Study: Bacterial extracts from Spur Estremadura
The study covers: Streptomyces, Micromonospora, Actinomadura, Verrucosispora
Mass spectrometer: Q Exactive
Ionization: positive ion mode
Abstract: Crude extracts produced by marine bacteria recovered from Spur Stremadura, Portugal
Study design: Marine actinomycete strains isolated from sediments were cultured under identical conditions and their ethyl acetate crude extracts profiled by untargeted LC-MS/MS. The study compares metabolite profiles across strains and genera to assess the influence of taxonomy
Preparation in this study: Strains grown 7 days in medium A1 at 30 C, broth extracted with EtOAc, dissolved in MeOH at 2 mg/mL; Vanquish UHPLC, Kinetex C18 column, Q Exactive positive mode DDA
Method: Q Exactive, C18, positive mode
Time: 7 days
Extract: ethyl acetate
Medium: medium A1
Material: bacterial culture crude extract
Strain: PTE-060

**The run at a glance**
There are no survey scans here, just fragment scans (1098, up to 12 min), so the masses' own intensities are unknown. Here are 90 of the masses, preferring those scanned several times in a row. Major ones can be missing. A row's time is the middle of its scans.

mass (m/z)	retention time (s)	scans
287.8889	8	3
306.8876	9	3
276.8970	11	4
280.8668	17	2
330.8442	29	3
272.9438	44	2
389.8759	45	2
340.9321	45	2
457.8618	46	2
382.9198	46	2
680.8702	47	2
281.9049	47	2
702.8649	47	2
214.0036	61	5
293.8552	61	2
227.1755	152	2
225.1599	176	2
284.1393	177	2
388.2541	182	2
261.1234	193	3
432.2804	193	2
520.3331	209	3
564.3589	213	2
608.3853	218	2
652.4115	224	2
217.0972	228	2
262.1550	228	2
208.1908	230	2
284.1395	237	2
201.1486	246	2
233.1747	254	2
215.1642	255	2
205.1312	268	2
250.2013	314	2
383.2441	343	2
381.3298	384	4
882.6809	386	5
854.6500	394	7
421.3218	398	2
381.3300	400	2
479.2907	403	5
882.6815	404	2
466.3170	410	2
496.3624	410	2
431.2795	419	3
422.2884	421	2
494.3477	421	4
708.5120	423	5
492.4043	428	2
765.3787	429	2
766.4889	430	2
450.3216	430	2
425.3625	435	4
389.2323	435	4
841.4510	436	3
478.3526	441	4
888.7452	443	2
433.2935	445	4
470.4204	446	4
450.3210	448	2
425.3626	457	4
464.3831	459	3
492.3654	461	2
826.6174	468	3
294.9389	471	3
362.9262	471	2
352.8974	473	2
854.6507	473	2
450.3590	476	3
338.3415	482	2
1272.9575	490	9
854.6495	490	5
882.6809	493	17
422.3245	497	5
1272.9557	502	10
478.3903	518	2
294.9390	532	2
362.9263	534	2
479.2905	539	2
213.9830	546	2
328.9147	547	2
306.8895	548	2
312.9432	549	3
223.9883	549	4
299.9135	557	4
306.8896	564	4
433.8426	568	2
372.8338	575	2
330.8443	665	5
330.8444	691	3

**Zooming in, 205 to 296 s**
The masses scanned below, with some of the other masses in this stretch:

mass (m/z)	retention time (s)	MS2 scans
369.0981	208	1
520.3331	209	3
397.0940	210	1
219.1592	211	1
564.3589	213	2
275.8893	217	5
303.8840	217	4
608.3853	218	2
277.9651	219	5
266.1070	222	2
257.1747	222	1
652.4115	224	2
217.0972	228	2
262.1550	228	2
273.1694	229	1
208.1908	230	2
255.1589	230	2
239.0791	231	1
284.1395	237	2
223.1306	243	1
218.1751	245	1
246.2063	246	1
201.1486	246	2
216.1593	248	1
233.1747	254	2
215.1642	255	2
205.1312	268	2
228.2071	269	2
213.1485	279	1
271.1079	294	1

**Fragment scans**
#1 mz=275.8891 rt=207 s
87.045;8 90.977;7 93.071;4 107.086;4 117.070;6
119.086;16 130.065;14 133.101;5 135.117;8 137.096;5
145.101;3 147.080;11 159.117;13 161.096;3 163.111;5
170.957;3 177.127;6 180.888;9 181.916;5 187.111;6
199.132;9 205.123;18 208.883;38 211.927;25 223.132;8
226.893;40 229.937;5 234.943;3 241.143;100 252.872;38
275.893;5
Reads as inorganic or metal-containing ion. A better scan would help confirm this. (p = 0.78)

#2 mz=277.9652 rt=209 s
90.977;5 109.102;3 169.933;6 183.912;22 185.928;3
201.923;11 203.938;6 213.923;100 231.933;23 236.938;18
Reads as inorganic or metal-containing ion. (p = 0.80)

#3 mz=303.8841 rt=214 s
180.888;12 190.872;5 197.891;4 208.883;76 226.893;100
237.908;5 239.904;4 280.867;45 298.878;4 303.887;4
Reads as inorganic or metal-containing ion. (p = 0.80)

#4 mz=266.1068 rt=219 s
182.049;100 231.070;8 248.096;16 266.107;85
Likely CSc1nc(NCC=C(C)CO)c2[nH]cnc2n1 (C11H15N5OS, [M+H]+). (p = 0.80). Likely class: Imidazopyrimidines.
Annotated peaks: 266.107 precursor; 248.096 C11H14N5S+ (H2O lost); 231.070 C11H11N4S+ (H2O + NH3 lost); 182.049 C6H8N5S+ from *Nc1nc(SC)nc2nc[nH]c12
Chance of each structure for C11H15N5OS [M+H]+: CSc1nc(NCC=C(C)CO)c2[nH]cnc2n1: 0.80; not listed: 0.20

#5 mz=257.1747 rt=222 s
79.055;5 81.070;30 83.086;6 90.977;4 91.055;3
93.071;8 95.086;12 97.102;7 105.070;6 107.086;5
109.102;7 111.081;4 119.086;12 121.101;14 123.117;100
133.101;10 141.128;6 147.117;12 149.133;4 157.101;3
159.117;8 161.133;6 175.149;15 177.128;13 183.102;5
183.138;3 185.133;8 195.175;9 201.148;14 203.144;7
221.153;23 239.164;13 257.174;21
Ion C14H25O4+, likely [M+H]+ of C14H24O4; structure open. (p = 0.90).
Annotated peaks: 257.174 precursor; 239.164 C14H23O3+ (H2O lost); 203.144 C14H19O+ (3 H2O lost); 201.148 C11H21O3+ (C3H4O lost); 195.175 C13H23O+ (CH2O3 lost); 185.133 C14H17+; 183.102 C10H15O3+ (C4H10O lost); 177.128 C12H17O+; 175.149 C13H19+; 161.133 C12H17+; 159.117 C12H15+; 147.117 C11H15+; 141.128 C9H17O+; 133.101 C10H13+; 123.117 C9H15+; 121.101 C9H13+; 119.086 C9H11+; 109.102 C8H13+; 107.086 C8H11+; 105.070 C8H9+; 97.102 C7H13+; 95.086 C7H11+; 93.071 C7H9+; 83.086 C6H11+; 81.070 C6H9+; 79.055 C6H7+

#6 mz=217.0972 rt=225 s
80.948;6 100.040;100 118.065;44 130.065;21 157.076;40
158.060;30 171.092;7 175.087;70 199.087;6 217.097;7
Composition C12H13N2O2+; not identified further. (p = 1.00). Likely class: Indoles and derivatives.
Annotated peaks: 217.097 precursor; 199.087 C12H11N2O+ (H2O lost); 175.087 C10H11N2O+ (C2H2O lost); 171.092 C11H11N2+ (CH2O2 lost); 158.060 C10H8NO+ (C2H5NO lost); 157.076 C10H9N2+ (C2H4O2 lost); 130.065 C9H8N+ (C3H5NO2 lost); 118.065 C8H8N+ (C4H5NO2 lost); 100.040 C4H6NO2+

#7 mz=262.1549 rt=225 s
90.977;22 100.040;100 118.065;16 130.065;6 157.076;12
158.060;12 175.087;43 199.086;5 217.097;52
Ion formula probably C14H20N3O2+. Another ion of the same compound would help confirm this. (p = 0.65).
Annotated peaks: 217.097 C12H13N2O2+ (C2H7N lost); 199.086 C12H11N2O+; 175.087 C10H11N2O+ (C4H9NO lost); 158.060 C10H8NO+; 157.076 C10H9N2+; 130.065 C9H8N+; 118.065 C8H8N+; 100.040 C4H6NO2+

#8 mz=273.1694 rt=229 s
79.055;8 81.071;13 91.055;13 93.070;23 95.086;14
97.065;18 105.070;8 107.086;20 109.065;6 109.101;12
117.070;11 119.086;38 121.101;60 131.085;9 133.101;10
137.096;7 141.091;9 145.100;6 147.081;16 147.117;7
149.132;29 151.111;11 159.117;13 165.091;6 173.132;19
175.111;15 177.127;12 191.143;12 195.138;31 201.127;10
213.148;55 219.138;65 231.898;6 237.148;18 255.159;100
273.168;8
Ion C14H25O5+, likely [M+H]+ of C14H24O5; structure open. (p = 0.91).
Annotated peaks: 273.168 precursor; 255.159 C14H23O4+ (H2O lost); 237.148 C14H21O3+ (2 H2O lost); 219.138 C14H19O2+ (3 H2O lost); 213.148 C12H21O3+ (C2H4O2 lost); 201.127 C14H17O+; 195.138 C12H19O2+ (C2H6O3 lost); 191.143 C13H19O+; 177.127 C12H17O+; 173.132 C13H17+; 159.117 C12H15+; 151.111 C10H15O+; 149.132 C11H17+; 147.117 C11H15+; 147.081 C10H11O+; 141.091 C8H13O2+; 137.096 C9H13O+; 133.101 C10H13+; 131.085 C10H11+; 121.101 C9H13+; 119.086 C9H11+; 117.070 C9H9+; 109.101 C8H13+; 109.065 C7H9O+; 107.086 C8H11+; 105.070 C8H9+; 97.065 C6H9O+; 95.086 C7H11+; 93.070 C7H9+; 91.055 C7H7+; 81.071 C6H9+; 79.055 C6H7+

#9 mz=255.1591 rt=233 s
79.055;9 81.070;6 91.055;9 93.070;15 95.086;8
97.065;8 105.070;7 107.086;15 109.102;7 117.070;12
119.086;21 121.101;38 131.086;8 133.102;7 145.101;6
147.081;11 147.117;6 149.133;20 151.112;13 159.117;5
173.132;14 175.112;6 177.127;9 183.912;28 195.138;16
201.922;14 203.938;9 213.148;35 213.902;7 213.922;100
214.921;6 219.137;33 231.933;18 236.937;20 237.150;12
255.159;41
Appears at about the same time as scan 8, and together they fit one molecule, C14H24O5, as [M+H]+ there and [M+H-H2O]+ here. That would make the ion C14H23O4+.

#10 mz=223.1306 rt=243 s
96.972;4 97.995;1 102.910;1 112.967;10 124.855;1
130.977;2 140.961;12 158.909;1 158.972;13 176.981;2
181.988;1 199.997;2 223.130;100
Composition C11H20NaO3+; not identified further. Another ion of the same compound would help confirm this.

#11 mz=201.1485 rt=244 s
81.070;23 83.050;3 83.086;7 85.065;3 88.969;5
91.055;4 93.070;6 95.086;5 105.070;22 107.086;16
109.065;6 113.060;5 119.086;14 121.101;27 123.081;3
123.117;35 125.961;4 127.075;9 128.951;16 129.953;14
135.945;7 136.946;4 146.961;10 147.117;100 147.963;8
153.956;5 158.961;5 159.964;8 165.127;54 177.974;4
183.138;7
Ion C11H21O3+, likely [M+H]+ of C11H20O3; structure open. (p = 0.83).
Annotated peaks: 183.138 C11H19O2+ (H2O lost); 165.127 C11H17O+ (2 H2O lost); 147.117 C11H15+ (3 H2O lost); 127.075 C7H11O2+ (C4H10O lost); 123.117 C9H15+ (C2H6O3 lost); 121.101 C9H13+; 119.086 C9H11+; 113.060 C6H9O2+ (C5H12O lost); 109.065 C7H9O+; 107.086 C8H11+; 105.070 C8H9+; 95.086 C7H11+; 93.070 C7H9+; 91.055 C7H7+; 83.086 C6H11+; 81.070 C6H9+

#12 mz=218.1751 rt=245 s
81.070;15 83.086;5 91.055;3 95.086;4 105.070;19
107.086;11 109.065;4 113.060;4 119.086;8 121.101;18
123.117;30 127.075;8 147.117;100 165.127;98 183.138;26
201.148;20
Appears at about the same time as scan 11, and the two masses fit one molecule, C11H20O3, as [M+H]+ there and [M+NH4]+ here. That would make the ion C11H24NO3+.
Annotated peaks: 201.148 C11H21O3+ (NH3 lost); 183.138 C11H19O2+ (H2O + NH3 lost); 165.127 C11H17O+ (2 H2O + NH3 lost); 147.117 C11H15+; 123.117 C9H15+; 121.101 C9H13+; 119.086 C9H11+; 107.086 C8H11+; 105.070 C8H9+; 83.086 C6H11+; 81.070 C6H9+
Chance of each structure for C11H20O3 [M+NH4]+: CC(O)CCCCCC1CCC(=O)O1 (in silico): 0.09; CC(C)(O)CCCCC1CCC(=O)O1 (in silico): 0.03; CCC(O)CCCCC1CCC(=O)O1 (in silico): 0.03; not listed: 0.85

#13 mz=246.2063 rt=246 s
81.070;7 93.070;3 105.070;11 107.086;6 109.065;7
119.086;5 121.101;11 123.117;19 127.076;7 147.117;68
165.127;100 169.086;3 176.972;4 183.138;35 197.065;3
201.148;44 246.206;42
Composition C13H28NO3+; not identified further. (p = 0.99).
Annotated peaks: 246.206 precursor; 201.148 C11H21O3+ (C2H7N lost); 183.138 C11H19O2+; 165.127 C11H17O+; 147.117 C11H15+; 127.076 C7H11O2+; 123.117 C9H15+; 121.101 C9H13+; 119.086 C9H11+; 109.065 C7H9O+; 107.086 C8H11+; 105.070 C8H9+; 81.070 C6H9+

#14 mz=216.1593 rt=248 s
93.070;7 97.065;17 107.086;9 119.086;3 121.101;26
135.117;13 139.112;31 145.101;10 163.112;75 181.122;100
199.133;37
Ion C11H22NO3+, likely [M+NH4]+ of C11H18O3; structure open. (p = 0.98).
Annotated peaks: 199.133 C11H19O3+ (NH3 lost); 181.122 C11H17O2+ (H2O + NH3 lost); 163.112 C11H15O+ (2 H2O + NH3 lost); 145.101 C11H13+; 139.112 C9H15O+ (C2H7NO2 lost); 135.117 C10H15+; 121.101 C9H13+; 107.086 C8H11+; 97.065 C6H9O+; 93.070 C7H9+
Chance of each structure for C11H18O3 [M+NH4]+: 5-(6-oxoheptyl)oxolan-2-one, CC(=O)CCCCCC1CCC(=O)O1: 0.30; undecane-2,5,10-trione, CC(=O)CCCCC(=O)CCC(C)=O: 0.12; CC(=O)CCCCC1OC(=O)CC1C (in silico): 0.04; not listed: 0.54

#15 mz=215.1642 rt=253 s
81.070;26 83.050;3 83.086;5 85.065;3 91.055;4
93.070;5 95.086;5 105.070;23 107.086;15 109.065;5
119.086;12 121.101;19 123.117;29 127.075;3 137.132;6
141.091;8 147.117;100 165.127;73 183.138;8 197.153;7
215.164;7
Composition C12H23O3+; not identified further. (p = 1.00).
Annotated peaks: 215.164 precursor; 197.153 C12H21O2+ (H2O lost); 183.138 C11H19O2+ (CH4O lost); 165.127 C11H17O+; 147.117 C11H15+; 141.091 C8H13O2+ (C4H10O lost); 137.132 C10H17+ (C2H6O3 lost); 123.117 C9H15+ (C3H8O3 lost); 121.101 C9H13+; 119.086 C9H11+; 109.065 C7H9O+; 107.086 C8H11+; 105.070 C8H9+; 95.086 C7H11+; 93.070 C7H9+; 83.086 C6H11+; 81.070 C6H9+

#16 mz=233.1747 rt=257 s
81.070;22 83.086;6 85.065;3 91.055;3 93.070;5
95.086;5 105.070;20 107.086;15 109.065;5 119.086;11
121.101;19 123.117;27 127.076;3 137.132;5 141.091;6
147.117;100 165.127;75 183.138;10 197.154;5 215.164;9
Ion C12H25O4+, likely [M+H]+ of C12H24O4; structure open. (p = 0.99). Likely class: Fatty Acyls.
Annotated peaks: 215.164 C12H23O3+ (H2O lost); 197.154 C12H21O2+ (2 H2O lost); 183.138 C11H19O2+; 165.127 C11H17O+; 147.117 C11H15+; 137.132 C10H17+; 123.117 C9H15+; 121.101 C9H13+; 119.086 C9H11+; 109.065 C7H9O+; 107.086 C8H11+; 105.070 C8H9+; 95.086 C7H11+; 93.070 C7H9+; 83.086 C6H11+; 81.070 C6H9+

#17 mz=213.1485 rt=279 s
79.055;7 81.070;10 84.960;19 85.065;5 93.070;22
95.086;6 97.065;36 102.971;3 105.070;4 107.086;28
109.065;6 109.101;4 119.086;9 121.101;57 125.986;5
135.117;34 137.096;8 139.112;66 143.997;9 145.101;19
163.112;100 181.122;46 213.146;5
Ion C12H21O3+, likely [M+H]+ of C12H20O3; structure open. (p = 0.85).
Annotated peaks: 181.122 C11H17O2+ (CH4O lost); 163.112 C11H15O+; 145.101 C11H13+; 139.112 C9H15O+ (C3H6O2 lost); 137.096 C9H13O+ (C3H8O2 lost); 135.117 C10H15+ (C2H6O3 lost); 121.101 C9H13+ (C3H8O3 lost); 119.086 C9H11+; 109.101 C8H13+; 109.065 C7H9O+; 107.086 C8H11+; 97.065 C6H9O+; 95.086 C7H11+; 93.070 C7H9+; 85.065 C5H9O+; 81.070 C6H9+; 79.055 C6H7+

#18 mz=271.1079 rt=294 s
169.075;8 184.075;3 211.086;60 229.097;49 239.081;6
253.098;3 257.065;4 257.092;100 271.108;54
Ion C15H15N2O3+, likely [M+H]+ of C15H14N2O3; structure open. (p = 1.00).
Annotated peaks: 271.108 precursor; 257.092 C14H13N2O3+ (CH2 lost); 239.081 C14H11N2O2+ (CH4O lost); 229.097 C13H13N2O2+ (C2H2O lost); 211.086 C13H11N2O+ (C2H4O2 lost); 169.075 C11H9N2+
Chance of each structure for C15H14N2O3 [M+H]+: Sphecoline C, COC(=O)c1cc2c([nH]c3ccccc32)c(C(C)O)n1: 0.14; COC(=O)c1cc2c([nH]c3ccccc32)c(CCO)n1 (in silico): 0.04; not listed: 0.82

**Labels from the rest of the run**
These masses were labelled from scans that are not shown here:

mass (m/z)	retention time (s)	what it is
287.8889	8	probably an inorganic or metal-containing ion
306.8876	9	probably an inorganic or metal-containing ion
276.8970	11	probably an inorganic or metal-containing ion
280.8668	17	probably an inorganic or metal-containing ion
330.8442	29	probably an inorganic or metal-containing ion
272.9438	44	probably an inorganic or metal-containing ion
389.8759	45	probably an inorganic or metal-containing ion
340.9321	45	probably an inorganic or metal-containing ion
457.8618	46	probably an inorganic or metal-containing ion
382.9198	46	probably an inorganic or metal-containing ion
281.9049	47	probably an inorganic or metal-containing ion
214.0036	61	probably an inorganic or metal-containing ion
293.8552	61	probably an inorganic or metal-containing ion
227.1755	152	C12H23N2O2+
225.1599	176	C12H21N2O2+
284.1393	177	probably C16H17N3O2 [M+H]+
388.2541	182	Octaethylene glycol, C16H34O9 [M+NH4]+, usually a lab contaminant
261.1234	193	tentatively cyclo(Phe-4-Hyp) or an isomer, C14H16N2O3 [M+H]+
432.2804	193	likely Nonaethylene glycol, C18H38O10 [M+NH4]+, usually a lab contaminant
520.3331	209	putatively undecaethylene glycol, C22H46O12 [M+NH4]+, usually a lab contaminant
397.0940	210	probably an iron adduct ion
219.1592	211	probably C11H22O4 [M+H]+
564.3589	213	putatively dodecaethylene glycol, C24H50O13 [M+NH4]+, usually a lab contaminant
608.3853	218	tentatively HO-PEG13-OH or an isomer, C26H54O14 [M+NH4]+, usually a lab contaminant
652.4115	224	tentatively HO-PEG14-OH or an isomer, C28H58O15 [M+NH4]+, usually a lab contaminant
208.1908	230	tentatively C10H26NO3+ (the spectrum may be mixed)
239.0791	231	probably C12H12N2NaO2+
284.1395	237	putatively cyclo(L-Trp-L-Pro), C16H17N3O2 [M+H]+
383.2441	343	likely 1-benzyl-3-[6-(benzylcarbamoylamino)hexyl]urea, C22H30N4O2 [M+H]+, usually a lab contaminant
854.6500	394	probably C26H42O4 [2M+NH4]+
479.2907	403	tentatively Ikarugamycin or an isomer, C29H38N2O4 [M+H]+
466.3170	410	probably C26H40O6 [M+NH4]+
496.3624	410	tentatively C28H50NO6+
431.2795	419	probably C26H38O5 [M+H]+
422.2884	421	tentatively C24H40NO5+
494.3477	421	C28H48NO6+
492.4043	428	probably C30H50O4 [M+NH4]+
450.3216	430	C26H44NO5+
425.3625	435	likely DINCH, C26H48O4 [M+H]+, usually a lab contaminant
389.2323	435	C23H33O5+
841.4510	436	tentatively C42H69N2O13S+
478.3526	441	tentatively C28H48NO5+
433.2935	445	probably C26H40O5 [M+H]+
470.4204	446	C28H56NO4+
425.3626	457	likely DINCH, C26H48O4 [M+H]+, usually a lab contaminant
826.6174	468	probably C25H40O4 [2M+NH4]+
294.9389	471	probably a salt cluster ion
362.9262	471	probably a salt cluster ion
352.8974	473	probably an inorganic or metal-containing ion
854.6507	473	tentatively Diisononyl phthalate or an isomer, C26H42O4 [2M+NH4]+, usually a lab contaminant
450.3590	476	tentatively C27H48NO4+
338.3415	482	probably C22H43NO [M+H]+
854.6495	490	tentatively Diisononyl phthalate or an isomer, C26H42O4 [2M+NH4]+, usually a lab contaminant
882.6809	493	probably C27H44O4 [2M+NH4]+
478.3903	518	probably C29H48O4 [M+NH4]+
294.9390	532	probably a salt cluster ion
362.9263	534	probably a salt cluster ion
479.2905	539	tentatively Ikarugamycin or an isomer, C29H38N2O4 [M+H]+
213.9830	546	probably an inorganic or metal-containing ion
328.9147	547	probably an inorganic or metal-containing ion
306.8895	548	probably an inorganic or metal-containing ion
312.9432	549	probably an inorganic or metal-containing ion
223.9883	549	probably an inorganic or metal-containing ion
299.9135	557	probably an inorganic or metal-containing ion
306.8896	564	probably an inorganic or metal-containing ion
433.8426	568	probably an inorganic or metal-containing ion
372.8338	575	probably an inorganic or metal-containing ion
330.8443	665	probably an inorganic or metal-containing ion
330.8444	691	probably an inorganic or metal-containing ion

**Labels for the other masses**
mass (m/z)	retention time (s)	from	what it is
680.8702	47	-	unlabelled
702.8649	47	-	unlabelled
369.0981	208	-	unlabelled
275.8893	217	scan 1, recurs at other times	probably an inorganic or metal-containing ion (perhaps background, or a peak's tail)
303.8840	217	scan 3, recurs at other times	probably an inorganic or metal-containing ion (perhaps background, or a peak's tail)
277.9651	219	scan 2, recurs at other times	probably an inorganic or metal-containing ion (perhaps background, or a peak's tail)
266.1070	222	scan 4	likely CSc1nc(NCC=C(C)CO)c2[nH]cnc2n1, C11H15N5OS [M+H]+
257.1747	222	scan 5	probably C14H24O4 [M+H]+
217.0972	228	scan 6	C12H13N2O2+
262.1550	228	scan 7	tentatively C14H20N3O2+
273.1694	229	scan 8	probably C14H24O5 [M+H]+
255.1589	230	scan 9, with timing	probably [M+H-H2O]+ of the molecule that gives 273.1694 (C14H24O5)
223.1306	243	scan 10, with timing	probably [M+Na]+ of the molecule that gives 201.1486 (C11H20O3)
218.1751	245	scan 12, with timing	probably [M+NH4]+ of the molecule that gives 201.1486 (C11H20O3)
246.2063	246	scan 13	C13H28NO3+
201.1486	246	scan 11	probably C11H20O3 [M+H]+
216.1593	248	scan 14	probably C11H18O3 [M+NH4]+
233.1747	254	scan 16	probably C12H24O4 [M+H]+
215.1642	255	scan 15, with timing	probably [M+H-H2O]+ of the molecule that gives 233.1747 (C12H24O4)
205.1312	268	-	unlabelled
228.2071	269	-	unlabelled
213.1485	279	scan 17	probably C12H20O3 [M+H]+
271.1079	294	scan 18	probably C15H14N2O3 [M+H]+
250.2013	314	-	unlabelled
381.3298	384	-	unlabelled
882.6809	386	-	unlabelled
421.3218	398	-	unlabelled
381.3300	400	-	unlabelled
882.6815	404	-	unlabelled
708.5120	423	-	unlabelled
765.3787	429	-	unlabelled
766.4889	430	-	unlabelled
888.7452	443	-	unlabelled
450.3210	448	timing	probably [M+NH4]+ of the molecule that gives 433.2935 (C26H40O5)
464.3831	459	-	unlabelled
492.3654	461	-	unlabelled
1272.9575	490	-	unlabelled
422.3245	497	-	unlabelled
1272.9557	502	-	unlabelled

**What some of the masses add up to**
- At 229 s, 2 masses probably come from one molecule, C14H24O5: 273.1694 [M+H]+ and 255.1589 [M+H-H2O]+.
- At 246 s, 3 masses probably come from one molecule, C11H20O3: 201.1486 [M+H]+, 223.1306 [M+Na]+ and 218.1751 [M+NH4]+.
- At 254 s, 2 masses probably come from one molecule, C12H24O4: 233.1747 [M+H]+ and 215.1642 [M+H-H2O]+.
- At 445 s, 2 masses probably come from one molecule, C26H40O5: 433.2935 [M+H]+ and 450.3210 [M+NH4]+.